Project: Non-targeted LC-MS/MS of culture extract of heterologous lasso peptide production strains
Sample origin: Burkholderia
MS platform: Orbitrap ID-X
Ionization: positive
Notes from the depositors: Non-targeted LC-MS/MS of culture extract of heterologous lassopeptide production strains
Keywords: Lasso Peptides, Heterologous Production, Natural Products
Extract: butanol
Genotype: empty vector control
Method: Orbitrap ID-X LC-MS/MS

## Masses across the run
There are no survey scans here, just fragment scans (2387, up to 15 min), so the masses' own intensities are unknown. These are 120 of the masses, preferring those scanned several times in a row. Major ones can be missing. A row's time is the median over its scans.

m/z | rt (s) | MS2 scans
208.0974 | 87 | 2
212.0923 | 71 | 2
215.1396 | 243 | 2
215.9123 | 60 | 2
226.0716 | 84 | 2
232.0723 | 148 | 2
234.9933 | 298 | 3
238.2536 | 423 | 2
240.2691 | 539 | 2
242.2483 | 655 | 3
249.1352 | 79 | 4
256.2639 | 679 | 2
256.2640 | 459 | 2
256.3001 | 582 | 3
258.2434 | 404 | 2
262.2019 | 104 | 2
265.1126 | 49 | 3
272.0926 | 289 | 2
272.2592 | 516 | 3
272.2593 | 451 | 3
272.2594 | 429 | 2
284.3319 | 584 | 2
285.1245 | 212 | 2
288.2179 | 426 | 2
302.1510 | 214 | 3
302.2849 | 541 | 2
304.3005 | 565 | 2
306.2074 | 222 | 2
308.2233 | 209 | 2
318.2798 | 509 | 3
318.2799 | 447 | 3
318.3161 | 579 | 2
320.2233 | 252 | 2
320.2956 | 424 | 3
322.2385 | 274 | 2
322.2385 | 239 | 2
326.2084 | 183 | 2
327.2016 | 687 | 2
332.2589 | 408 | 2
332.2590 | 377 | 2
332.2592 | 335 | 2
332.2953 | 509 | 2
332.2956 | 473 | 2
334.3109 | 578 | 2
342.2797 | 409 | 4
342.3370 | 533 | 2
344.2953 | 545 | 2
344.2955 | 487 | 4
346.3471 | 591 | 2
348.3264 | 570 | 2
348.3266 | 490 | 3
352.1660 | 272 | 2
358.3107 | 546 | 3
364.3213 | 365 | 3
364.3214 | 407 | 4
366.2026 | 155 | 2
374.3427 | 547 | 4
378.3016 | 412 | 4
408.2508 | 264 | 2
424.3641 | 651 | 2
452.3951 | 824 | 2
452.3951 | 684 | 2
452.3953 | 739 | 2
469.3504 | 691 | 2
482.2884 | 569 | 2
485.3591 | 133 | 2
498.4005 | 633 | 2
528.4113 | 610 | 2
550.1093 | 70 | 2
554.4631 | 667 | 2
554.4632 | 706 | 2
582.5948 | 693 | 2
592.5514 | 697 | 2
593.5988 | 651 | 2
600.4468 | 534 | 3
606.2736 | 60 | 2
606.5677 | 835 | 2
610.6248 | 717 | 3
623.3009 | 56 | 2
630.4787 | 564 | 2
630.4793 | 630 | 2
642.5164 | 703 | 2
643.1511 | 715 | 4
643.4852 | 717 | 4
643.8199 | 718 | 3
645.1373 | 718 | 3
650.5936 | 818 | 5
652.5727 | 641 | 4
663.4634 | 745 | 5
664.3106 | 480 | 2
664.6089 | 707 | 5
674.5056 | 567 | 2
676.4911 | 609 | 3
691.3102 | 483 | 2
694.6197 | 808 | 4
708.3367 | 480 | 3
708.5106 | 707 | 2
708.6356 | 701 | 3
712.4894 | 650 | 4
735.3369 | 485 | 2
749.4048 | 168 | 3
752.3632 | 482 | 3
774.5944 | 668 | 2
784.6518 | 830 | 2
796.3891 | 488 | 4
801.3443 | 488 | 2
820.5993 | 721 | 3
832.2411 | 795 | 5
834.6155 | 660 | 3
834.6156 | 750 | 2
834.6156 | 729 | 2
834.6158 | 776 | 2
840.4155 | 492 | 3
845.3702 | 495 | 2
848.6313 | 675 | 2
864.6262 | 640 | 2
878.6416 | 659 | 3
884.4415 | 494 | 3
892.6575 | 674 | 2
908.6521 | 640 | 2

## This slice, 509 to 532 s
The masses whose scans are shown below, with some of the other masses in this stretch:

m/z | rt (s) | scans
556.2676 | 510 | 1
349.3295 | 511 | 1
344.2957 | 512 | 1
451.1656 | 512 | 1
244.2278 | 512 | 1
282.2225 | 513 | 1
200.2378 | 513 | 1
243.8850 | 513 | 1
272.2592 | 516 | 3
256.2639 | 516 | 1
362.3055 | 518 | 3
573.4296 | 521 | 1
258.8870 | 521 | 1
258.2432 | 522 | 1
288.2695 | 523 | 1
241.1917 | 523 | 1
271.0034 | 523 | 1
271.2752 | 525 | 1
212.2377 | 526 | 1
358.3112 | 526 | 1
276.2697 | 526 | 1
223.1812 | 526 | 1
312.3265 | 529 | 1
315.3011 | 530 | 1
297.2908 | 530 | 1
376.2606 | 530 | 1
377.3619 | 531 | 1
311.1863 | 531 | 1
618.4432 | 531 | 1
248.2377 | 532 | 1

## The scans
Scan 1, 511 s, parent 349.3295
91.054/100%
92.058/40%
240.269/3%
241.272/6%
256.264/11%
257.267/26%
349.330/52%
Best ion formula, uncertain: C23H42NO+. What was isolated is the M+1 isotope of that ion.

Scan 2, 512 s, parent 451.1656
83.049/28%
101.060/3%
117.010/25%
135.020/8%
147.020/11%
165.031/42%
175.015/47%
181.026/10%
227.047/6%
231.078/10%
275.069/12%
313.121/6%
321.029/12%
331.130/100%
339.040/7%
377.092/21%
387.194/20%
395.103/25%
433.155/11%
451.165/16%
Best ion formula, uncertain: C19H33O8P2+.
Annotated peaks:
- 83.049 C5H7O+
- 135.020 C4H8O3P+
- 147.020 C5H8O3P+
- 165.031 C5H10O4P+
- 175.015 C6H8O4P+
- 181.026 C5H10O5P+
- 227.047 C10H12O4P+
- 231.078 C10H16O4P+
- 321.029 C11H15O7P2+ loss of C8H18O
- 339.040 C11H17O8P2+ loss of C8H16
- 377.092 C15H23O7P2+ loss of C4H10O
- 395.103 C15H25O8P2+ loss of C4H8
- 433.155 C19H31O7P2+ loss of H2O
- 451.165 precursor

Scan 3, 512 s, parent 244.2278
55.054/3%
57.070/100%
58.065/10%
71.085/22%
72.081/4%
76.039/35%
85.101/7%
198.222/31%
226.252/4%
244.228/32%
Likely 2-(dodecylamino)acetic acid, CCCCCCCCCCCCNCC(=O)O or a close isomer (C14H29NO2, [M+H]+). Likely class: Carboxylic acids and derivatives.
Annotated peaks:
- 57.070 C4H9+ loss of C10H21NO2
- 58.065 C3H8N+ loss of C11H22O2
- 71.085 C5H11+ loss of C9H19NO2
- 72.081 C4H10N+ loss of C10H20O2
- 76.039 C2H6NO2+ loss of C12H24
- 85.101 C6H13+ loss of C8H17NO2
- 198.222 C13H28N+ loss of CH2O2
- 244.228 precursor

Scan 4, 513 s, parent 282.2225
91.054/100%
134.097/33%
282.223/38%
C20H28N+; most likely C20H27N as [M+H]+. No structure assigned.
Annotated peaks:
- 91.054 C7H7+ loss of C13H21N
- 134.097 C9H12N+ loss of C11H16
- 282.223 precursor

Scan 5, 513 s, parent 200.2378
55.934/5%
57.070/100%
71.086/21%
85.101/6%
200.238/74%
The ion is C13H30N+. Likely class: Organonitrogen compounds.
Annotated peaks:
- 57.070 C4H9+ loss of C9H21N
- 71.086 C5H11+ loss of C8H19N
- 85.101 C6H13+ loss of C7H17N
- 200.238 precursor

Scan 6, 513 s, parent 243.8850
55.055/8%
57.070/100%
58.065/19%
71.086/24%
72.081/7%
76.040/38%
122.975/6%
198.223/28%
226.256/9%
No formula scored well. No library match.

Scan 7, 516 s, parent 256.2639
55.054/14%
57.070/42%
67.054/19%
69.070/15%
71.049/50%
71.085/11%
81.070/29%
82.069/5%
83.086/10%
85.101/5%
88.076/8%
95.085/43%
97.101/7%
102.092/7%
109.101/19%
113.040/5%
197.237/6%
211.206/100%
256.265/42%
The ion is C16H34NO+.
Annotated peaks:
- 55.054 C4H7+
- 57.070 C4H9+ loss of C12H25NO
- 67.054 C5H7+
- 69.070 C5H9+ loss of C11H25NO
- 71.049 C4H7O+ loss of C12H27N
- 71.085 C5H11+ loss of C11H23NO
- 81.070 C6H9+
- 83.086 C6H11+ loss of C10H23NO
- 85.101 C6H13+ loss of C10H21NO
- 88.076 C4H10NO+ loss of C12H24
- 95.085 C7H11+
- 97.101 C7H13+ loss of C9H21NO
- 102.092 C5H12NO+ loss of C11H22
- 109.101 C8H13+
- 211.206 C14H27O+ loss of C2H7N
- 256.265 precursor

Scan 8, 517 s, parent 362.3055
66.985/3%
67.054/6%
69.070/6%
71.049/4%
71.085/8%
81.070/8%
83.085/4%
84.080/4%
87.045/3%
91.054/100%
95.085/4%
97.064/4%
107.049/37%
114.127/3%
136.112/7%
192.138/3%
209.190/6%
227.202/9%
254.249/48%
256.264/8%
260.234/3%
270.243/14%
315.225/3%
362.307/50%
C23H40NO2+; most likely C23H40NO2 as [M]+. No structure assigned.
Annotated peaks:
- 67.054 C5H7+
- 69.070 C5H9+
- 71.085 C5H11+
- 81.070 C6H9+
- 83.085 C6H11+
- 91.054 C7H7+
- 95.085 C7H11+
- 107.049 C7H7O+
- 136.112 C9H14N+
- 209.190 C14H25O+ loss of C9H15NO
- 254.249 C16H32NO+ loss of C7H8O
- 256.264 C16H34NO+ loss of C7H6O
- 270.243 C16H32NO2+ loss of C7H8
- 362.307 precursor

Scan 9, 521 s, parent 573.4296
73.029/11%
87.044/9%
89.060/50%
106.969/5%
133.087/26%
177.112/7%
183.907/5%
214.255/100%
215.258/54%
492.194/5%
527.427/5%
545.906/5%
Small ions: 89.060 C4H9O2+, 87.044 C4H7O2+, 73.029 C3H5O2+. No formula scored well. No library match.

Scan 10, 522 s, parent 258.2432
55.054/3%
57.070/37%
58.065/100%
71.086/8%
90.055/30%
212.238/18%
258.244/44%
C15H32NO2+; most likely C15H31NO2 as [M+H]+. No structure assigned.
Structure candidates for C15H31NO2 [M+H]+, most likely first:
- N-Dodecylsarcosinate, CCCCCCCCCCCCN(C)CC(=O)O: 0.33
- something else: 0.67
Annotated peaks:
- 57.070 C4H9+
- 58.065 C3H8N+
- 71.086 C5H11+ loss of C10H21NO2
- 90.055 C3H8NO2+ loss of C12H24
- 212.238 C14H30N+ loss of CH2O2
- 258.244 precursor

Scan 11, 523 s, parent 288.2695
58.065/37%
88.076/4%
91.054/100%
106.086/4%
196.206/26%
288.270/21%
Tentatively benzyl-dimethyl-undec-10-enylazanium, C=CCCCCCCCCC[N+](C)(C)Cc1ccccc1 or a related isomer (C20H34N, [M]+). Likely class: Benzene and substituted derivatives.
Annotated peaks:
- 58.065 C3H8N+
- 91.054 C7H7+ loss of C13H27N
- 196.206 C13H26N+ loss of C7H8
- 288.270 precursor

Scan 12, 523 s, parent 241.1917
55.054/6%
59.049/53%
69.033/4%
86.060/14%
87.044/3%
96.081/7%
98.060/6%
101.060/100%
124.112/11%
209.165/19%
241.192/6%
C13H25N2O2+; most likely C13H24N2O2 as [M+H]+. No structure assigned.
Annotated peaks:
- 55.054 C4H7+ loss of C9H18N2O2
- 59.049 C3H7O+ loss of C10H18N2O
- 86.060 C4H8NO+ loss of C9H17NO
- 96.081 C6H10N+ loss of C7H15NO2
- 98.060 C5H8NO+ loss of C8H17NO
- 101.060 C5H9O2+ loss of C8H16N2
- 124.112 C8H14N+ loss of C5H11NO2
- 209.165 C12H21N2O+ loss of CH4O
- 241.192 precursor

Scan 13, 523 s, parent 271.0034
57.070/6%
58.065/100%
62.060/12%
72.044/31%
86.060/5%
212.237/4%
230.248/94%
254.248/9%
Small ions: 62.060 C2H8NO+, 58.065 C3H8N+, 57.070 C4H9+. No formula scored well. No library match.

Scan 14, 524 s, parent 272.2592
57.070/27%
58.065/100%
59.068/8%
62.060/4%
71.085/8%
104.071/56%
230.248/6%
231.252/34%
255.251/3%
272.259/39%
Likely 2-(Dodecyldimethylammonio)acetate, CCCCCCCCCCCC[N+](C)(C)CC(=O)[O-] or a close isomer (C16H33NO2, [M+H]+). Likely class: Carboxylic acids and derivatives.
Annotated peaks:
- 57.070 C4H9+
- 58.065 C3H8N+
- 62.060 C2H8NO+
- 71.085 C5H11+
- 104.071 C4H10NO2+ loss of C12H24
- 230.248 C14H32NO+ loss of C2H2O
- 272.259 precursor

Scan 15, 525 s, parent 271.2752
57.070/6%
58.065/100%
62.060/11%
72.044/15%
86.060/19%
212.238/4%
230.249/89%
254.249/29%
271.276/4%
Best ion formula, uncertain: C16H35N2O+.
Annotated peaks:
- 57.070 C4H9+
- 58.065 C3H8N+
- 62.060 C2H8NO+
- 72.044 C3H6NO+ loss of C13H29N
- 86.060 C4H8NO+ loss of C12H27N
- 271.276 precursor

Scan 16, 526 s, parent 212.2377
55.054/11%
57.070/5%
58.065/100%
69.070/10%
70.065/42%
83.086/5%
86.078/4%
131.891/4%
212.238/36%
The ion is C14H30N+.
Annotated peaks:
- 55.054 C4H7+ loss of C10H23N
- 57.070 C4H9+ loss of C10H21N
- 58.065 C3H8N+ loss of C11H22
- 69.070 C5H9+ loss of C9H21N
- 70.065 C4H8N+ loss of C10H22
- 83.086 C6H11+ loss of C8H19N
- 212.238 precursor

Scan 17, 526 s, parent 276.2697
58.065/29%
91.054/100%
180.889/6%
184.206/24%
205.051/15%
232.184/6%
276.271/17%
Likely Benzyl-dimethyl-decylammonium, CCCCCCCCCC[N+](C)(C)Cc1ccccc1 or a close isomer (C19H34N, [M]+). Likely class: Benzene and substituted derivatives.
Annotated peaks:
- 58.065 C3H8N+
- 91.054 C7H7+ loss of C12H27N
- 184.206 C12H26N+ loss of C7H8
- 276.271 precursor

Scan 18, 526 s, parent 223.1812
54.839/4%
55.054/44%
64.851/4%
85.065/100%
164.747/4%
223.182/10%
C13H23N2O+; most likely C13H22N2O as [M+H]+. No structure assigned.
Annotated peaks:
- 55.054 C4H7+ loss of C9H16N2O
- 85.065 C5H9O+ loss of C8H14N2
- 223.182 precursor

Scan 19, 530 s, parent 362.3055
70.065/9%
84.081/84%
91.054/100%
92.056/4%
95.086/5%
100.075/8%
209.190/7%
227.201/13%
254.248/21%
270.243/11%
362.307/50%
The ion is C23H40NO2+. Likely class: Benzene and substituted derivatives.
Annotated peaks:
- 70.065 C4H8N+
- 84.081 C5H10N+
- 91.054 C7H7+
- 95.086 C7H11+
- 100.075 C5H10NO+
- 209.190 C14H25O+ loss of C9H15NO
- 227.201 C14H27O2+ loss of C9H13N
- 254.248 C16H32NO+ loss of C7H8O
- 270.243 C16H32NO2+ loss of C7H8
- 362.307 precursor

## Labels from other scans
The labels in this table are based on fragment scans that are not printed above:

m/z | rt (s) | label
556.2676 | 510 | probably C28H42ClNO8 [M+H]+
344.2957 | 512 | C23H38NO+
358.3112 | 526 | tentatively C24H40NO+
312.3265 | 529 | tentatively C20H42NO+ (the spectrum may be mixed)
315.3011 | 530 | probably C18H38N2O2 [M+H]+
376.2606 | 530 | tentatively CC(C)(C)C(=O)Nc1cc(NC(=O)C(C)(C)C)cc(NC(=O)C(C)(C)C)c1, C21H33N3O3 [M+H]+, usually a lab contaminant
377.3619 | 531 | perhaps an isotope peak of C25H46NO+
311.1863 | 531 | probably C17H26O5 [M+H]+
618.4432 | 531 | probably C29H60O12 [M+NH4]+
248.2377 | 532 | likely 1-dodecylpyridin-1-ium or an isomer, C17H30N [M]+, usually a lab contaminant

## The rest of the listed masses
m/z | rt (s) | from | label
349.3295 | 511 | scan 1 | perhaps an isotope peak of C23H42NO+
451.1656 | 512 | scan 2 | tentatively C19H33O8P2+
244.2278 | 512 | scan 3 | likely 2-(dodecylamino)acetic acid or an isomer, C14H29NO2 [M+H]+, usually a lab contaminant
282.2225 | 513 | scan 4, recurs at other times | probably C20H27N [M+H]+ (perhaps background, or a peak's tail)
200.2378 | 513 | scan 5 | C13H30N+
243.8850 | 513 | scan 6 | unknown
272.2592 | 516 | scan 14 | likely 2-(Dodecyldimethylammonio)acetate or an isomer, C16H33NO2 [M+H]+, usually a lab contaminant
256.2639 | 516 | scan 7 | C16H34NO+
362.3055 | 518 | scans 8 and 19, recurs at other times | probably C23H40NO2 [M]+ (perhaps background, or a peak's tail)
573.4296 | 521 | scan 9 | unknown
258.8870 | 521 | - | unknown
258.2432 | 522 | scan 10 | probably C15H31NO2 [M+H]+
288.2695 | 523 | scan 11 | tentatively benzyl-dimethyl-undec-10-enylazanium or an isomer, C20H34N [M]+
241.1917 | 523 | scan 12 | probably C13H24N2O2 [M+H]+
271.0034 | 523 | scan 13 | unknown
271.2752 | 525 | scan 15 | tentatively C16H35N2O+
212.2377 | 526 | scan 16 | C14H30N+
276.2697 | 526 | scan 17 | likely Benzyl-dimethyl-decylammonium or an isomer, C19H34N [M]+, usually a lab contaminant
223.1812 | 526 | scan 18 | probably C13H22N2O [M+H]+
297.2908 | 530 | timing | probably [M+H-H2O]+ of the molecule that gives 315.3011 (C18H38N2O2)

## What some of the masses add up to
- At 530 s, 2 masses probably come from one molecule, C18H38N2O2: 315.3011 [M+H]+ and 297.2908 [M+H-H2O]+.